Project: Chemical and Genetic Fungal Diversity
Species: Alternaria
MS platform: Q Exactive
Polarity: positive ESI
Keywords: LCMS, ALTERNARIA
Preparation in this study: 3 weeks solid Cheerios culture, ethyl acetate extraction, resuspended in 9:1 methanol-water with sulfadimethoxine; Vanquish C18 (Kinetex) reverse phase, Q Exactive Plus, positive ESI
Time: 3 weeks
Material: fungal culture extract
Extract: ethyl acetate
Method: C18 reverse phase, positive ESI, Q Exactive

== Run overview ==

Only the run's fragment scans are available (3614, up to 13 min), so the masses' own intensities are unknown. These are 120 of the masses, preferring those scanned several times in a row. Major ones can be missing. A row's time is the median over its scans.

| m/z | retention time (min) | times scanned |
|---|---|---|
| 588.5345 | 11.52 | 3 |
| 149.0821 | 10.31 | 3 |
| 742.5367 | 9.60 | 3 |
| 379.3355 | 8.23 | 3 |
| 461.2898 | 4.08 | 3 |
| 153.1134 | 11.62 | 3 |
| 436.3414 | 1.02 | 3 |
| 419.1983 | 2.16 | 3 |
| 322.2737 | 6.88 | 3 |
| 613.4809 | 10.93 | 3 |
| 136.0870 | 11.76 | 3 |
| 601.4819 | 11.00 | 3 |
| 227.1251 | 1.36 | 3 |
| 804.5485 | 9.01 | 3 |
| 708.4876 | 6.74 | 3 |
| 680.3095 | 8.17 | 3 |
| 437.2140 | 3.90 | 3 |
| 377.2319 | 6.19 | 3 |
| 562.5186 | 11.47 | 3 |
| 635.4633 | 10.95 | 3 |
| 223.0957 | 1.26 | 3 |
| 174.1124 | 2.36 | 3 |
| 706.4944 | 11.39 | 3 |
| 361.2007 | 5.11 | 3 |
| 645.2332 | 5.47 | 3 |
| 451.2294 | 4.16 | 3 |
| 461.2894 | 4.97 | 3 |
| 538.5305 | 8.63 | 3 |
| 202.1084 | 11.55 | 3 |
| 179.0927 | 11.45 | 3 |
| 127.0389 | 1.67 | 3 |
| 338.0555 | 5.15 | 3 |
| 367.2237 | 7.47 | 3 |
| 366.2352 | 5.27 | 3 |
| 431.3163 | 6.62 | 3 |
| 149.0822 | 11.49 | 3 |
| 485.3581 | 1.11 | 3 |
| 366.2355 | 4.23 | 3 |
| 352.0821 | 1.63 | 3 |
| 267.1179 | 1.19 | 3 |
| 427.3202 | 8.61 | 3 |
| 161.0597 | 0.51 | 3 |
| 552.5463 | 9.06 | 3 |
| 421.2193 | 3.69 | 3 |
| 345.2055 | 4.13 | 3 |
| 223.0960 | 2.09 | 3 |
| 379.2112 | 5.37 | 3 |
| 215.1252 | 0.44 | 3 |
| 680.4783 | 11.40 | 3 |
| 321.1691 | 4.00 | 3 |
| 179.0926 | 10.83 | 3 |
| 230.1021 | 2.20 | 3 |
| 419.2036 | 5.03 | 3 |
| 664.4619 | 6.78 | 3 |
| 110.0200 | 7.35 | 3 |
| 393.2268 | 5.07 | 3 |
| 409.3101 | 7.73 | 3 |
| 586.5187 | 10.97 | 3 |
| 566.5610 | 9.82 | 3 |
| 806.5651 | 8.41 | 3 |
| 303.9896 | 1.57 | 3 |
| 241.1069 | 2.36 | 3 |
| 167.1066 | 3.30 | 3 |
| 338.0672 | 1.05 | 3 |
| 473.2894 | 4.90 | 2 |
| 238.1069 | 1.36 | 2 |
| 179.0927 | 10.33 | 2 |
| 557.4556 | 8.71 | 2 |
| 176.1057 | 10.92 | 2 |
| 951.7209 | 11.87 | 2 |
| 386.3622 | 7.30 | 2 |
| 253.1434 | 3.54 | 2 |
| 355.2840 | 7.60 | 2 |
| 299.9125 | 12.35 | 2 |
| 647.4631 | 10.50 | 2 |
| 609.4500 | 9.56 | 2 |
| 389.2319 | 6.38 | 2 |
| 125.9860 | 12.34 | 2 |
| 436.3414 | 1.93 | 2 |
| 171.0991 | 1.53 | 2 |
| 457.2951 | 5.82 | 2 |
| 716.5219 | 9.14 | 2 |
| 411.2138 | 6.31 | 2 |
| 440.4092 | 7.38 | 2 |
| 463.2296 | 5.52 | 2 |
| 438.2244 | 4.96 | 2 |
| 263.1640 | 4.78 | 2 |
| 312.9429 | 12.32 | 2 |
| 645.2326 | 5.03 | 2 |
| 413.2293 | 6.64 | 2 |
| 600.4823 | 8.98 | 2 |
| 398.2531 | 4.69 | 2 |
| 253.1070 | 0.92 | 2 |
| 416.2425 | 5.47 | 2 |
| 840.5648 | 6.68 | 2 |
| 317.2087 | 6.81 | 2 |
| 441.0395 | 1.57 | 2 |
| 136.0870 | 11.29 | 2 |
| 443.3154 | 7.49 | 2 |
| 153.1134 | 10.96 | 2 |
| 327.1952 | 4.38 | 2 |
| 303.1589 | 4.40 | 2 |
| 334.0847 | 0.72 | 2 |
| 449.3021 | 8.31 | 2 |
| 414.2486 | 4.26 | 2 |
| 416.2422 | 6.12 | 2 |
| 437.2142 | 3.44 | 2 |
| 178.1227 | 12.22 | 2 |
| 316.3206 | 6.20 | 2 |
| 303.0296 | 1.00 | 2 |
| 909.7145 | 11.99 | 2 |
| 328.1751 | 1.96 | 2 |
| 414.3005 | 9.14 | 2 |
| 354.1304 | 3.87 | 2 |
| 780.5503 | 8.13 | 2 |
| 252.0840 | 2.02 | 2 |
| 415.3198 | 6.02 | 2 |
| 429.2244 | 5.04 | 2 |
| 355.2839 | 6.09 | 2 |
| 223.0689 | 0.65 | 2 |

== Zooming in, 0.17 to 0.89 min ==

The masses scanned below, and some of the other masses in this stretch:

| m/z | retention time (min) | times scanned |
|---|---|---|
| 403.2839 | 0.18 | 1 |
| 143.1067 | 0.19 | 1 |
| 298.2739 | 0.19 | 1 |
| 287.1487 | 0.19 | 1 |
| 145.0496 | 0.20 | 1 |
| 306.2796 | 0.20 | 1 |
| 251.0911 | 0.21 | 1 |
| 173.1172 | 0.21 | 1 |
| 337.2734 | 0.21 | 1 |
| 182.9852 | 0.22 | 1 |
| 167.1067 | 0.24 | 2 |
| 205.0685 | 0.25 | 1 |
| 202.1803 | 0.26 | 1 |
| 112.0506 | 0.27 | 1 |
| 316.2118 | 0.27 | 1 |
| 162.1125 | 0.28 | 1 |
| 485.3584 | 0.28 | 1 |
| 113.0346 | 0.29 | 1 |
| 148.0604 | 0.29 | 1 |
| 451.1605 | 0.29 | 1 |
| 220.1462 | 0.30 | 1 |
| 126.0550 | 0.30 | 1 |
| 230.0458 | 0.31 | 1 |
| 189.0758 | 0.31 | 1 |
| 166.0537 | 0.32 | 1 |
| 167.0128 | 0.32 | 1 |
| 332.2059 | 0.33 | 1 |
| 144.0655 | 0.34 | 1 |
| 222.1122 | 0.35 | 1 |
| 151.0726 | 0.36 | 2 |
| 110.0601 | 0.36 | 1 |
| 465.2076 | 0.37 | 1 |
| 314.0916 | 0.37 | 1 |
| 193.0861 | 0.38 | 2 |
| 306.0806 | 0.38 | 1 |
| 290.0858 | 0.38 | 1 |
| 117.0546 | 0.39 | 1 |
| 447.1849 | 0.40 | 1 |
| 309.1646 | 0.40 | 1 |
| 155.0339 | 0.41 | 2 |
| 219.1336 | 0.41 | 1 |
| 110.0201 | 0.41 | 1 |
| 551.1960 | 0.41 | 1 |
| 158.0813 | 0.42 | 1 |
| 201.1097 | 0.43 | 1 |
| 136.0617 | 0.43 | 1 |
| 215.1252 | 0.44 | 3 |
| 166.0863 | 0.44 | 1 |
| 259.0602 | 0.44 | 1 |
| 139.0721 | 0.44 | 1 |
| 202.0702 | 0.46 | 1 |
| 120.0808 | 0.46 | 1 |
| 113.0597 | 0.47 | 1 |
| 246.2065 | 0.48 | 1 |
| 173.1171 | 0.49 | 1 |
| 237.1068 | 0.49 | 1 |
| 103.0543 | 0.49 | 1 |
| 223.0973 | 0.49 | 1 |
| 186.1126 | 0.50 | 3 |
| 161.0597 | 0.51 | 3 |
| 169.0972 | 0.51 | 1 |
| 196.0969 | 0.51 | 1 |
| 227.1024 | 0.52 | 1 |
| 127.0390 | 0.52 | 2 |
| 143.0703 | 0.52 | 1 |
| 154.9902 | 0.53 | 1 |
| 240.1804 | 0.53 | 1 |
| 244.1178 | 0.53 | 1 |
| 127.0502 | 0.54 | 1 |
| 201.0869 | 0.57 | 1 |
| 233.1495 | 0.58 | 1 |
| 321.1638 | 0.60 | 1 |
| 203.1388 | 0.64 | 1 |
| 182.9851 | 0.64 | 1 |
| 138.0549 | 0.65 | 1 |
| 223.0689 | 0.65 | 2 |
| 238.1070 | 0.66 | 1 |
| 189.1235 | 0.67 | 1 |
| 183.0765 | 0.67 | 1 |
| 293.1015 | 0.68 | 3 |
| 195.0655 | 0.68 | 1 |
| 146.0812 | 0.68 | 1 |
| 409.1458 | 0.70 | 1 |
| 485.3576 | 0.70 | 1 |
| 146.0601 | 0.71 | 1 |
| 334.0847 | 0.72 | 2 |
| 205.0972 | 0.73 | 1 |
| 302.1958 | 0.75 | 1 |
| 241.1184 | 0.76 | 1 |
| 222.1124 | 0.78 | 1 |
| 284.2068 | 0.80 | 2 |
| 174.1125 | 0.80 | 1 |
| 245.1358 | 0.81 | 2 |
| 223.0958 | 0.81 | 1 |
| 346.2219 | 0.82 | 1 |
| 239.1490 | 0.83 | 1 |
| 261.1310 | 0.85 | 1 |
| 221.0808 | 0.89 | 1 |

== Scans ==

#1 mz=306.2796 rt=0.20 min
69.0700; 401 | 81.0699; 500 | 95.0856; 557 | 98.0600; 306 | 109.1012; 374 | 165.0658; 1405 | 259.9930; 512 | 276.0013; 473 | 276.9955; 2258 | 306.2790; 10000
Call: Tentative composition C20H36NO+.

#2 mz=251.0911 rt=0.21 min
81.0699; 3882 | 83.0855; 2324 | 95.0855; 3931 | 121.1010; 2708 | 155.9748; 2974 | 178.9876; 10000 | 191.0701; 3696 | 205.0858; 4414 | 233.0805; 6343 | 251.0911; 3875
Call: Ion formula C13H15O5+; adduct and structure open.
Chance of each structure for C13H14O5 [M+H]+:
- Citrinin, CC1=C2C(=COC(C)C2C)C(=O)C(C(=O)O)=C1O, p=0.34
- 7-hydroxy-5,6-dimethoxy-3-prop-2-enyl-3H-2-benzofuran-1-one, C=CCC1OC(=O)c2c1cc(OC)c(OC)c2O, p=0.04
- none of these, p=0.62
Peaks:
- 251.0911 precursor
- 233.0805 C13H13O4+
- 205.0858 C12H13O3+
- 191.0701 C11H11O3+
- 95.0855 C7H11+
- 83.0855 C6H11+
- 81.0699 C6H9+

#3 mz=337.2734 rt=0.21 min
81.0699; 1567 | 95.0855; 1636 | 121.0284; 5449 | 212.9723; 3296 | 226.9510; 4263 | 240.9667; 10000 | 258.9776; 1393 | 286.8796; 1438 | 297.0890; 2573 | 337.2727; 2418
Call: Ion formula C21H37O3+; adduct and structure open. This scan alone may not settle the call. Much of the strong signal is not assigned to this ion.

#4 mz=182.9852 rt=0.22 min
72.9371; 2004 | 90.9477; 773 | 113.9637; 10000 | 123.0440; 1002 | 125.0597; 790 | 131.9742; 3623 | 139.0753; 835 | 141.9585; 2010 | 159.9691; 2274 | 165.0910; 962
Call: Reads as iron adduct ion (FeC5H7N2O2+). This scan alone may not settle the call.

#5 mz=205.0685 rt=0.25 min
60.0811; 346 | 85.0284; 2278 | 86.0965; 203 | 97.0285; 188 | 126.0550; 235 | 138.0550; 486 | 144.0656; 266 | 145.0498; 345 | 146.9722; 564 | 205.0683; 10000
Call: Likely Mannitol, OCC(O)C(O)C(O)C(O)CO or a close isomer (C6H14O6, [M+Na]+).
Peaks:
- 205.0683 precursor
- 145.0498 C6H9O4+
- 97.0285 C5H5O2+
- 85.0284 C4H5O2+

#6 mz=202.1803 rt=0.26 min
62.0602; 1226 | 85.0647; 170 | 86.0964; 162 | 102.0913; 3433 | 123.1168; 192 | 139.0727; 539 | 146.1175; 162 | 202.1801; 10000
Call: Likely 4-Hydroxy-1-(2-hydroxyethyl)-2,2,6,6-tetramethylpiperidine, CC1(C)CC(O)CC(C)(C)N1CCO (C11H23NO2, [M+H]+). Likely class: Piperidines.
Chance of each structure for C11H23NO2 [M+H]+:
- 4-Hydroxy-1-(2-hydroxyethyl)-2,2,6,6-tetramethylpiperidine, CC1(C)CC(O)CC(C)(C)N1CCO, p=0.77
- 1-(2-hydroxyethyl)-2,2,5,6-tetramethylpiperidin-4-ol, CC1C(O)CC(C)(C)N(CCO)C1C, p=0.04
- 1-(2-hydroxyethyl)-2,2,5,5-tetramethylpiperidin-4-ol, CC1(C)CN(CCO)C(C)(C)CC1O, p=0.04
- none of these, p=0.15
Peaks:
- 202.1801 precursor
- 146.1175 C7H16NO2+
- 123.1168 C9H15+
- 102.0913 C5H12NO+
- 86.0964 C5H12N+
- 85.0647 C5H9O+
- 62.0602 C2H8NO+

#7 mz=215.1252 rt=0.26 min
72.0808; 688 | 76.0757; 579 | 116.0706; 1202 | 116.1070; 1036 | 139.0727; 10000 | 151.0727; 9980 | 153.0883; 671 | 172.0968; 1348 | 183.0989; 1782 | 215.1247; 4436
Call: Tentatively 2-N,4-N-bis(methoxymethyl)-1,3,5-triazine-2,4,6-triamine, COCNc1nc(N)nc(NCOC)n1 (C7H14N6O2, [M+H]+). Likely class: Triazines.
Chance of each structure for C7H14N6O2 [M+H]+:
- 2-N,4-N-bis(methoxymethyl)-1,3,5-triazine-2,4,6-triamine, COCNc1nc(N)nc(NCOC)n1, p=0.67
- 2-N,2-N-bis(methoxymethyl)-1,3,5-triazine-2,4,6-triamine, COCN(COC)c1nc(N)nc(N)n1, p=0.10
- none of these, p=0.23
Peaks:
- 215.1247 precursor
- 183.0989 C6H11N6O+
- 76.0757 C3H10NO+
- 72.0808 C4H10N+

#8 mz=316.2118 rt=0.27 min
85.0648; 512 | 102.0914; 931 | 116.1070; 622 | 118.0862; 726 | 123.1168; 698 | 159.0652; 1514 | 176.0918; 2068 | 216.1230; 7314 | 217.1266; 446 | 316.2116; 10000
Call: Tentatively COC(=O)CCC(=O)OCCN1C(C)(C)CC(O)CC1(C)C (C16H29NO5, [M+H]+).
Chance of each structure for C16H29NO5 [M+H]+:
- COC(=O)CCC(=O)OCCN1C(C)(C)CC(O)CC1(C)C, p=0.64
- C=C(CC(=O)OC)OOCCN1C(C)(C)CC(O)CC1(C)C, p=0.06
- COC(=O)CCC(=O)OCCN1C(C)(C)CCC(O)C1(C)C, p=0.03
- none of these, p=0.27
Peaks:
- 316.2116 precursor
- 216.1230 C10H18NO4+
- 176.0918 C7H14NO4+
- 159.0652 C7H11O4+
- 123.1168 C9H15+
- 118.0862 C5H12NO2+
- 116.1070 C6H14NO+
- 102.0914 C5H12NO+
- 85.0648 C5H9O+

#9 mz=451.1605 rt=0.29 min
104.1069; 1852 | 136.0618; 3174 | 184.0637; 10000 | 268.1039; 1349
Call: Small ions: 136.0618 C5H6N5+, 104.1069 C5H14NO+.

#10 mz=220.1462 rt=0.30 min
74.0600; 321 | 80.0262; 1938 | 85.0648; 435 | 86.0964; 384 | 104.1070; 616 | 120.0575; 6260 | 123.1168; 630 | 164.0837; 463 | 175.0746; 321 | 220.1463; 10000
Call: Likely formula C11H22ClNO ([M+H]+, ion C11H23ClNO+).
Chance of each structure for C11H22ClNO [M+H]+:
- CC1(C)CC(O)CC(C)(C)N1CCCl (in silico), p=0.17
- none of these, p=0.83
Peaks:
- 220.1463 precursor
- 164.0837 C7H15ClNO+
- 123.1168 C9H15+
- 120.0575 C5H11ClN+
- 104.1070 C5H14NO+
- 86.0964 C5H12N+
- 85.0648 C5H9O+
- 80.0262 C2H7ClN+
- 74.0600 C3H8NO+

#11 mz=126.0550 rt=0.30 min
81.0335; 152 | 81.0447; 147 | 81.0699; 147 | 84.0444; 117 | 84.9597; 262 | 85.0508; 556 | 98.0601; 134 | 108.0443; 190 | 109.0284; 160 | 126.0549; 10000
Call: Likely formula C6H7NO2 ([M+H]+, ion C6H8NO2+).
Peaks:
- 126.0549 precursor
- 109.0284 C6H5O2+
- 108.0443 C6H6NO+
- 98.0601 C5H8NO+
- 84.0444 C4H6NO+
- 81.0335 C5H5O+

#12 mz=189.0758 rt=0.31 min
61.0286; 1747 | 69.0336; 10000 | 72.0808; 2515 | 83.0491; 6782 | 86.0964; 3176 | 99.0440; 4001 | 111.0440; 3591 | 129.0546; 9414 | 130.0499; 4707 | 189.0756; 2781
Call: Precursor loses C2H4O2 to 129.0546. Small ions: 130.0499 C5H8NO3+, 129.0546 C6H9O3+, 111.0440 C6H7O2+, 99.0440 C5H7O2+, 83.0491 C5H7O+, 69.0336 C4H5O+, 61.0286 C2H5O2+.

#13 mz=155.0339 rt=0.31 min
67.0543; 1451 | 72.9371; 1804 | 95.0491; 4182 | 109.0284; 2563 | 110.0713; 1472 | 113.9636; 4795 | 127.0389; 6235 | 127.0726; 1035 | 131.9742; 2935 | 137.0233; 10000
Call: Likely formula C7H6O4 ([M+H]+, ion C7H7O4+).
Peaks:
- 137.0233 C7H5O3+
- 127.0389 C6H7O3+
- 109.0284 C6H5O2+
- 67.0543 C5H7+

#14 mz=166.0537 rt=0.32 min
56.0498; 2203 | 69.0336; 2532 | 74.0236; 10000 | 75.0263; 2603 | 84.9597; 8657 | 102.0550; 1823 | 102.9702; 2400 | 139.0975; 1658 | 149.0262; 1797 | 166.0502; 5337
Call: Precursor loses NH3 to 149.0262. Small ions: 102.0550 C4H8NO2+, 74.0236 C2H4NO2+, 56.0498 C3H6N+.

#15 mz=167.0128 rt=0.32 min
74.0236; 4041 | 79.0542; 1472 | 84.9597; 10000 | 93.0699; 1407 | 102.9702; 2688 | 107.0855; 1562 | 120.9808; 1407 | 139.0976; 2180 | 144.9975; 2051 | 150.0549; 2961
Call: Likely inorganic or metal-containing ion. This scan alone may not settle the call.

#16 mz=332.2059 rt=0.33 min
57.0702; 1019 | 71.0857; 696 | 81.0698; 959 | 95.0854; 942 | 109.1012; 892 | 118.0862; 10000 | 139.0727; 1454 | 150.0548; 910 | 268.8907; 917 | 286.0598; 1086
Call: Tentative composition C16H30NO6+. This scan alone may not settle the call.
Peaks:
- 150.0548 C8H8NO2+
- 109.1012 C8H13+
- 95.0854 C7H11+
- 81.0698 C6H9+
- 71.0857 C5H11+
- 57.0702 C4H9+

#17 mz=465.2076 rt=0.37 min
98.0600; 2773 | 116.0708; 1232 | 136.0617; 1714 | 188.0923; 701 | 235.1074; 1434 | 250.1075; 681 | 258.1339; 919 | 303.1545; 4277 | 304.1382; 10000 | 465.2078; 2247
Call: Likely formula C19H32N2O11 ([M+H]+, ion C19H33N2O11+). This scan alone may not settle the call.
Chance of each structure for C19H32N2O11 [M+H]+:
- COC1=C(NC(CCC(N)=O)COC2OC(CO)C(O)C(O)C2O)CC(O)(CO)CC1=O, p=0.21
- COC1=C(NC(CCC(N)=O)COC2C(CO)OC(O)C(O)C2O)CC(O)(CO)CC1=O, p=0.11
- none of these, p=0.68
Peaks:
- 465.2078 precursor
- 304.1382 C13H22NO7+
- 303.1545 C13H23N2O6+
- 258.1339 C12H20NO5+
- 250.1075 C13H16NO4+
- 235.1074 C12H15N2O3+
- 188.0923 C8H14NO4+
- 116.0708 C5H10NO2+
- 98.0600 C5H8NO+

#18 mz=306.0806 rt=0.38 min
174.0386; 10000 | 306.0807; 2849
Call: Likely Guanosine, Nc1nc2c(ncn2C2OC(CO)C(O)C2O)c(=O)[nH]1 or a close isomer (C10H13N5O5, [M+Na]+).
Chance of each structure for C10H13N5O5 [M+Na]+:
- Guanosine, Nc1nc2c(ncn2C2OC(CO)C(O)C2O)c(=O)[nH]1, p=0.38
- none of these, p=0.62
Peaks:
- 306.0807 precursor
- 174.0386 C5H5N5NaO+

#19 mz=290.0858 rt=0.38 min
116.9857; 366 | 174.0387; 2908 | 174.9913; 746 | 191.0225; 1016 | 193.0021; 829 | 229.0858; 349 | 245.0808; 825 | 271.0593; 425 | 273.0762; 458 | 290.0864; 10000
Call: Likely metal adduct ion.

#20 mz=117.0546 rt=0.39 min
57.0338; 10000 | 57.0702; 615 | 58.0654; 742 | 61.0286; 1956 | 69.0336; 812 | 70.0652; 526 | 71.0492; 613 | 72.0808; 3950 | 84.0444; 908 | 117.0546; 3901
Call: Likely formula C5H8O3 ([M+H]+, ion C5H9O3+).
Peaks:
- 117.0546 precursor
- 71.0492 C4H7O+
- 69.0336 C4H5O+
- 61.0286 C2H5O2+
- 57.0338 C3H5O+

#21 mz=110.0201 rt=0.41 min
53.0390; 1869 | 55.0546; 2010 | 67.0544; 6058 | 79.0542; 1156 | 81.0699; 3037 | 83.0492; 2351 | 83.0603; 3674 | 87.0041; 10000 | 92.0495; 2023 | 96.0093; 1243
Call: No annotation.

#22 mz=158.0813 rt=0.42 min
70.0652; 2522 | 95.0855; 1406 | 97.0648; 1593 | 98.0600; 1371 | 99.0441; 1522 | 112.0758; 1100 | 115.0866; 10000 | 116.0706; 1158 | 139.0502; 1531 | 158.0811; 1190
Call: Likely formula C7H11NO3 ([M+H]+, ion C7H12NO3+).

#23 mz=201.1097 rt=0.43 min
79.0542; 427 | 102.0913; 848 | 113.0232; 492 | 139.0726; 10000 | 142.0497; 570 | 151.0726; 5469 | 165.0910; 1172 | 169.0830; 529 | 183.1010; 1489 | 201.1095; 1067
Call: Tentative composition C6H13N6O2+. This scan alone may not settle the call.
Chance of each structure for C6H12N6O2 [M+H]+:
- COCNc1nc(N)nc(NCO)n1, p=0.13
- none of these, p=0.87

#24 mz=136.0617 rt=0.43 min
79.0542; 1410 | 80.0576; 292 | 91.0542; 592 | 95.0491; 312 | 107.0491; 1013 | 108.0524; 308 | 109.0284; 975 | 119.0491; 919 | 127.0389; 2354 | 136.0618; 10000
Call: Tentative composition C5H6N5+.

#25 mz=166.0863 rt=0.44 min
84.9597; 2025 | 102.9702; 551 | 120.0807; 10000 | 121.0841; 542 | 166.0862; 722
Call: Tentatively Phenylalanine, NC(Cc1ccccc1)C(=O)O (C9H11NO2, [M+H]+).
Chance of each structure for C9H11NO2 [M+H]+:
- Phenylalanine, NC(Cc1ccccc1)C(=O)O, p=0.60
- none of these, p=0.40
Peaks:
- 166.0862 precursor
- 120.0807 C8H10N+

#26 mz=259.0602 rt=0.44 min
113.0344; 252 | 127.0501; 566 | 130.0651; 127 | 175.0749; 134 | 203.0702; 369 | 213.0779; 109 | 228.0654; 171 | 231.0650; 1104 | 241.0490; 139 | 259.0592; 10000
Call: Tentative composition C14H11O5+.
Chance of each structure for C14H10O5 [M+H]+:
- Cc1c2cc(O)c(=O)cc-2oc2cc(O)c(O)cc12, p=0.06
- Alternariol, Cc1cc(O)cc2oc(=O)c3c(O)cc(O)cc3c12, p=0.04
- 9-hydroxy-7-methoxy-1H-benzo[g]isochromene-5,10-dione, COc1cc(O)c2c(c1)C(=O)C1=C(COC=C1)C2=O, p=0.04
- CC1=C(C)C(=O)c2c(cc(C=O)c(O)c2C=O)C1=O, p=0.03
- none of these, p=0.83
Peaks:
- 259.0592 precursor
- 241.0490 C14H9O4+
- 231.0650 C13H11O4+
- 203.0702 C12H11O3+
- 175.0749 C11H11O2+

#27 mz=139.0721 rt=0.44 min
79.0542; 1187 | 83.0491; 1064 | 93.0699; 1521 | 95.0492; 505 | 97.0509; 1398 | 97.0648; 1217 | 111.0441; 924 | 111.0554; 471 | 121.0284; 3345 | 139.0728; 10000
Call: Tentative composition C4H7N6+. This scan alone may not settle the call.

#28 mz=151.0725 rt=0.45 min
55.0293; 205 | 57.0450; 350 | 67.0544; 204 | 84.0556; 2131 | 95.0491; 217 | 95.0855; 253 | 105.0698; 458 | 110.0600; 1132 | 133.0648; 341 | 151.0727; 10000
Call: Ion formula C7H12NaO2+; adduct and structure open. Another ion of the same compound would help confirm this.

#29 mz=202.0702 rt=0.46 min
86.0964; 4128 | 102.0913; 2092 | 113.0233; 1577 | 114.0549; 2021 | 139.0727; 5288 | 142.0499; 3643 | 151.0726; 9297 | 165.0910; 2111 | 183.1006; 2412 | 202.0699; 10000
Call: Tentative composition C8H12NO5+.
Chance of each structure for C8H13NO6 [M+H-H2O]+:
- CC(=O)NC1C(=O)OC(CO)C(O)C1O, p=0.18
- none of these, p=0.82
Peaks:
- 202.0699 precursor
- 142.0499 C6H8NO3+
- 114.0549 C5H8NO2+
- 113.0233 C5H5O3+
- 102.0913 C5H12NO+
- 86.0964 C5H12N+

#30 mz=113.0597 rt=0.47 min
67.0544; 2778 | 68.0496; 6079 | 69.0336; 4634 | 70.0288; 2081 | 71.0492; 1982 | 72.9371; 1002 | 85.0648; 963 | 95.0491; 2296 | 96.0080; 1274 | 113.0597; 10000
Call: Ion formula C6H9O2+; adduct and structure open.
Chance of each structure for C6H10O3 [M+H-H2O]+:
- (Hydroxyethyl)methacrylate, C=C(C)C(=O)OCCO, p=0.14
- none of these, p=0.86
Peaks:
- 113.0597 precursor
- 95.0491 C6H7O+
- 85.0648 C5H9O+
- 71.0492 C4H7O+
- 69.0336 C4H5O+
- 67.0544 C5H7+

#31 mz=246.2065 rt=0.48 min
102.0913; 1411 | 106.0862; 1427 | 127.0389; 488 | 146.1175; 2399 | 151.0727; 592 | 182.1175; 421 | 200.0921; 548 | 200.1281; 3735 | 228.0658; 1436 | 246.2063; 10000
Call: Tentative composition C13H28NO3+.

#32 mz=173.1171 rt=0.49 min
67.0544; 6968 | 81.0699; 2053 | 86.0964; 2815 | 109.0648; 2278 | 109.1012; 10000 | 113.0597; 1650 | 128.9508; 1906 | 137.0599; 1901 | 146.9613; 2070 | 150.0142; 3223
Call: Precursor loses CH2O2 + H2O to 109.1012. Small ions: 113.0597 C6H9O2+, 109.1012 C8H13+, 81.0699 C6H9+, 67.0544 C5H7+.

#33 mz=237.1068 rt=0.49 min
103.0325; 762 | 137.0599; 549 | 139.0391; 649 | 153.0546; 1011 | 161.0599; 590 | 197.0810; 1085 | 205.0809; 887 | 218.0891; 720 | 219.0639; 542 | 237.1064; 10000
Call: This mass peaks at the same time as that of scan 7, and the two masses fit one molecule, C7H14N6O2, as [M+H]+ there and [M+Na]+ here. That would make the ion C7H14N6NaO2+.

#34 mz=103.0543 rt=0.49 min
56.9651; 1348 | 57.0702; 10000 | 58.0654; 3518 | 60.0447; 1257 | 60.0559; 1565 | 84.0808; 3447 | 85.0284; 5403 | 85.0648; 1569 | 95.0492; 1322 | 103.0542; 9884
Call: Unknown.

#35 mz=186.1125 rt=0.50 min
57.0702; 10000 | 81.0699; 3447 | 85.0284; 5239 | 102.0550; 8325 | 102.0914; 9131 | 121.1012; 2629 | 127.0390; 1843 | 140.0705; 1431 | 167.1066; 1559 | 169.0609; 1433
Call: Likely formula C9H15NO3 ([M+H]+, ion C9H16NO3+).
Chance of each structure for C9H15NO3 [M+H]+:
- CC(=O)CC(=O)NC(=O)CC(C)C (in silico), p=0.07
- 2-methyl-N-(3-oxobutanoyl)butanamide, CCC(C)C(=O)NC(=O)CC(C)=O, p=0.06
- N-(3-oxobutanoyl)pentanamide, CCCCC(=O)NC(=O)CC(C)=O, p=0.04
- none of these, p=0.83
Peaks:
- 140.0705 C7H10NO2+
- 127.0390 C6H7O3+
- 102.0914 C5H12NO+
- 102.0550 C4H8NO2+
- 85.0284 C4H5O2+
- 81.0699 C6H9+
- 57.0702 C4H9+

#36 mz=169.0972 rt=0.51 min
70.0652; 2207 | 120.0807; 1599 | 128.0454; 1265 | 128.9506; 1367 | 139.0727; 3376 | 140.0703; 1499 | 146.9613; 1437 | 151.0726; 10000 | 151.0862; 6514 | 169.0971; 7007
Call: Tentative composition C8H13N2O2+.

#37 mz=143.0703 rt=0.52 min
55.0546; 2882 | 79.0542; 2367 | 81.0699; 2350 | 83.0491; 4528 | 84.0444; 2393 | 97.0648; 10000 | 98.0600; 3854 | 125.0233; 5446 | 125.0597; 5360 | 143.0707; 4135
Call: Precursor loses H2O to 125.0597, CH2O2 to 97.0648, C2H4O2 to 83.0491, CH2O2 + H2O to 79.0542. Small ions: 125.0597 C7H9O2+, 98.0600 C5H8NO+, 97.0648 C6H9O+, 84.0444 C4H6NO+, 83.0491 C5H7O+, 81.0699 C6H9+, 79.0542 C6H7+, 55.0546 C4H7+.

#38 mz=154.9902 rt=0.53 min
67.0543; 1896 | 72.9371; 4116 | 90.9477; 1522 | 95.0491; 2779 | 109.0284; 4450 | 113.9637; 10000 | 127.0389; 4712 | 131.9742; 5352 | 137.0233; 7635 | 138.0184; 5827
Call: Reads as iron adduct ion (FeC4H7N2O+).

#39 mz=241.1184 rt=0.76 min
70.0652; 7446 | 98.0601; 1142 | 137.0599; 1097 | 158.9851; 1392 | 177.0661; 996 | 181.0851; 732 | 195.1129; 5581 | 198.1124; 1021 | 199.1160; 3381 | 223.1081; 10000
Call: Likely formula C11H16N2O4 ([M+H]+, ion C11H17N2O4+). Likely class: Carboxylic acids and derivatives.
Peaks:
- 223.1081 C11H15N2O3+
- 198.1124 C10H16NO3+
- 195.1129 C10H15N2O2+
- 181.0851 C10H13O3+
- 177.0661 C9H9N2O2+
- 137.0599 C8H9O2+
- 98.0601 C5H8NO+
- 70.0652 C4H8N+

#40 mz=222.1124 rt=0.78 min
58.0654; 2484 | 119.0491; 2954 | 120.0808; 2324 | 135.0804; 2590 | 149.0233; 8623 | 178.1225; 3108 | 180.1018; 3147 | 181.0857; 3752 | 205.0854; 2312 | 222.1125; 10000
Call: Ion formula C12H16NO3+; adduct and structure open.
Peaks:
- 222.1125 precursor
- 205.0854 C12H13O3+
- 181.0857 C10H13O3+
- 180.1018 C10H14NO2+
- 178.1225 C11H16NO+
- 149.0233 C8H5O3+
- 135.0804 C9H11O+
- 120.0808 C8H10N+
- 119.0491 C8H7O+
- 58.0654 C3H8N+

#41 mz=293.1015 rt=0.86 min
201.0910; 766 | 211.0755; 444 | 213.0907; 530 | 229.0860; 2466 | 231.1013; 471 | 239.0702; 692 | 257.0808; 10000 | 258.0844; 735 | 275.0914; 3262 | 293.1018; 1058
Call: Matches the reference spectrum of Altenuene. Formula C15H16O6, ion [M+H]+, structure c1c(OC)cc2c(c1O)C(=O)OC1(C)CC(O)C(O)C=C21.
Peaks:
- 293.1018 precursor
- 275.0914 C15H15O5+
- 257.0808 C15H13O4+
- 239.0702 C15H11O3+
- 231.1013 C14H15O3+
- 229.0860 C14H13O3+
- 213.0907 C14H13O2+
- 211.0755 C14H11O2+
- 201.0910 C13H13O2+

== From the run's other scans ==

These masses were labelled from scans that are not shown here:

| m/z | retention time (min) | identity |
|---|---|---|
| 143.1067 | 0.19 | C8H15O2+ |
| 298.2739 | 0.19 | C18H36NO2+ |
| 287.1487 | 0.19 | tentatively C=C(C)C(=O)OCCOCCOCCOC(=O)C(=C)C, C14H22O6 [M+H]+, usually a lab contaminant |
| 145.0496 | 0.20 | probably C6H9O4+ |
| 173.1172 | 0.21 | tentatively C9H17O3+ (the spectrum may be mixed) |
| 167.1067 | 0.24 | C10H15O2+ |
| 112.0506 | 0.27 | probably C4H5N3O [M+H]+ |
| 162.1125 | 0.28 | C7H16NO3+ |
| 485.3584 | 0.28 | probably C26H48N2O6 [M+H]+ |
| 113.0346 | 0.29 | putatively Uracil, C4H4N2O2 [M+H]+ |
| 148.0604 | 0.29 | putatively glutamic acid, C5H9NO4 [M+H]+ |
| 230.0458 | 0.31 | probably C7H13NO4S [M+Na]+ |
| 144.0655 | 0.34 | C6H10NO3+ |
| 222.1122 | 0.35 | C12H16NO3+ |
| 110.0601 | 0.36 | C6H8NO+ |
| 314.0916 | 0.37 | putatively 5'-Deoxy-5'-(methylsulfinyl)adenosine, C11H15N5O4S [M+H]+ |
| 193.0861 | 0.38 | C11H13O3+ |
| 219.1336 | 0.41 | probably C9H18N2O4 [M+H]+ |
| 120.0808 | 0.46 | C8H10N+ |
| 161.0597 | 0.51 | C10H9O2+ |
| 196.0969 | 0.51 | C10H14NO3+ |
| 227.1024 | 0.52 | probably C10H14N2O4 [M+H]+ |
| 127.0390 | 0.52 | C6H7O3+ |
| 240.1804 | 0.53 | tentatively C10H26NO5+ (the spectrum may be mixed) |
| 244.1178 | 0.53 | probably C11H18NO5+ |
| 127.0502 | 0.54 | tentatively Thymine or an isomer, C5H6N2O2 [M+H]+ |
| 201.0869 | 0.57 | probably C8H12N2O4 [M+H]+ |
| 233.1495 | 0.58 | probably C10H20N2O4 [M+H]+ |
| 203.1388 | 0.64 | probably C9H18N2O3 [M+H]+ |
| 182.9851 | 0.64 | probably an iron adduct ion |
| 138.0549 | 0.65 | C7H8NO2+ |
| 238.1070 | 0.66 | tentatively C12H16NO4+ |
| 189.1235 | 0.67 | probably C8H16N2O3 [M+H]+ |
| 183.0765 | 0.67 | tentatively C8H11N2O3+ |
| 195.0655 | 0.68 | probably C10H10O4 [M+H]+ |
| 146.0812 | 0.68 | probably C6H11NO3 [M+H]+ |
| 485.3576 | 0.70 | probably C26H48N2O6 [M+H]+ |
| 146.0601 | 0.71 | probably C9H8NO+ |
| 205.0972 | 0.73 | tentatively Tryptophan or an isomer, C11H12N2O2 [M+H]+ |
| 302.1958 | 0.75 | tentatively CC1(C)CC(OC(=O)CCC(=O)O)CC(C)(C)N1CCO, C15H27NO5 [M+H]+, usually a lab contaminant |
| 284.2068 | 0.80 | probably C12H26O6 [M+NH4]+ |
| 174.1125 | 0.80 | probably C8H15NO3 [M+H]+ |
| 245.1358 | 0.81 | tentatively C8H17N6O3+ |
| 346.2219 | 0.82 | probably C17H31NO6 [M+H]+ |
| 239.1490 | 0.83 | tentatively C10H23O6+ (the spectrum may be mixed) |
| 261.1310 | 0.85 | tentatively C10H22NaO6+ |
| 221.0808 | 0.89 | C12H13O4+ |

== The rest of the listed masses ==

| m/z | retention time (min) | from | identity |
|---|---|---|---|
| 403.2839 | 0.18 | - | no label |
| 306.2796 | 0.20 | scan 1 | tentatively C20H36NO+ |
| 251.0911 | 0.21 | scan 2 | C13H15O5+ |
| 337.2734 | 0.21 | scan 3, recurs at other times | probably C21H37O3+ (the spectrum may be mixed) (perhaps background, or a peak's tail) |
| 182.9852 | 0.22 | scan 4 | probably an iron adduct ion |
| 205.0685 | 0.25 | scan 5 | likely Mannitol or an isomer, C6H14O6 [M+Na]+ |
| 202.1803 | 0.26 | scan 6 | likely 4-Hydroxy-1-(2-hydroxyethyl)-2,2,6,6-tetramethylpiperidine, C11H23NO2 [M+H]+, usually a lab contaminant |
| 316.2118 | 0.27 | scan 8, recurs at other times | tentatively COC(=O)CCC(=O)OCCN1C(C)(C)CC(O)CC1(C)C, C16H29NO5 [M+H]+, usually a lab contaminant (perhaps background, or a peak's tail) |
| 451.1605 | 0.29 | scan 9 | no label |
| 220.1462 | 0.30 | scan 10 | probably C11H22ClNO [M+H]+ |
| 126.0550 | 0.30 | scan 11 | probably C6H7NO2 [M+H]+ |
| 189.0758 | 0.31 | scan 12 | no label |
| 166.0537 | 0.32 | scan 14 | no label |
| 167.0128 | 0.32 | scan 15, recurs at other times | probably an inorganic or metal-containing ion (perhaps background, or a peak's tail) |
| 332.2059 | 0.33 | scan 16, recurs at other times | tentatively C16H30NO6+ (perhaps background, or a peak's tail) |
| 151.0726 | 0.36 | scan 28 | probably C7H12NaO2+ |
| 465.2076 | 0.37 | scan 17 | probably C19H32N2O11 [M+H]+ |
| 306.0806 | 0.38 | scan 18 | likely Guanosine or an isomer, C10H13N5O5 [M+Na]+ |
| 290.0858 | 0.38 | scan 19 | probably a metal adduct ion |
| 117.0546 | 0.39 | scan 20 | probably C5H8O3 [M+H]+ |
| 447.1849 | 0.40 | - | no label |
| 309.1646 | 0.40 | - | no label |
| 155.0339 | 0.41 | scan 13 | probably C7H6O4 [M+H]+ |
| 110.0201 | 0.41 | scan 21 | no label |
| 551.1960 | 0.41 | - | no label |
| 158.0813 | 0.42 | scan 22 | probably C7H11NO3 [M+H]+ |
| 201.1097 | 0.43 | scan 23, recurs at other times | tentatively C6H13N6O2+ (perhaps background, or a peak's tail) |
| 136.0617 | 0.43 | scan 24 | tentatively C5H6N5+ |
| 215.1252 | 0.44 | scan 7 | tentatively 2-N,4-N-bis(methoxymethyl)-1,3,5-triazine-2,4,6-triamine, C7H14N6O2 [M+H]+, usually a lab contaminant |
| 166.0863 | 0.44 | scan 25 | tentatively Phenylalanine, C9H11NO2 [M+H]+ |
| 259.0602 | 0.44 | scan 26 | tentatively C14H11O5+ |
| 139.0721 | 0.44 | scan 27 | tentatively C4H7N6+ |
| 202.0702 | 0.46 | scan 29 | tentatively C8H12NO5+ |
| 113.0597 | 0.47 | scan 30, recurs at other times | C6H9O2+ (perhaps background, or a peak's tail) |
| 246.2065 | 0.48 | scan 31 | tentatively C13H28NO3+ |
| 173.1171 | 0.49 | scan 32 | no label |
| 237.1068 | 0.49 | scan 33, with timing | probably [M+Na]+ of the molecule that gives 215.1252 (C7H14N6O2), usually a lab contaminant |
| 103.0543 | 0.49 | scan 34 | no label |
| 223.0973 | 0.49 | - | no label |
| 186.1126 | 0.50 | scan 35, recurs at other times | probably C9H15NO3 [M+H]+ (perhaps background, or a peak's tail) |
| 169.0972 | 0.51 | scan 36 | tentatively C8H13N2O2+ |
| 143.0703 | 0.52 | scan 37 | no label |
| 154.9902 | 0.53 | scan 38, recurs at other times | probably an iron adduct ion (perhaps background, or a peak's tail) |
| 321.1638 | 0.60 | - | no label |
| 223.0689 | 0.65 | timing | probably [M+Na]+ of the molecule that gives 201.0869 (C8H12N2O4) |
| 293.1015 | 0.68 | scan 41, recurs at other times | putatively Altenuene, C15H16O6 [M+H]+ (perhaps background, or a peak's tail) |
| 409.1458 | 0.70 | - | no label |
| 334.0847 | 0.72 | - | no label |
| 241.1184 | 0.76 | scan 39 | probably C11H16N2O4 [M+H]+ |
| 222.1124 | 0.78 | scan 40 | C12H16NO3+ |
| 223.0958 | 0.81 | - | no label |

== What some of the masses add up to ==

- At 0.44 min, 2 masses probably come from one molecule, tentatively 2-N,4-N-bis(methoxymethyl)-1,3,5-triazine-2,4,6-triamine (C7H14N6O2), usually a lab contaminant: 215.1252 [M+H]+ and 237.1068 [M+Na]+.
- At 0.57 min, 2 masses probably come from one molecule, C8H12N2O4: 201.0869 [M+H]+ and 223.0689 [M+Na]+.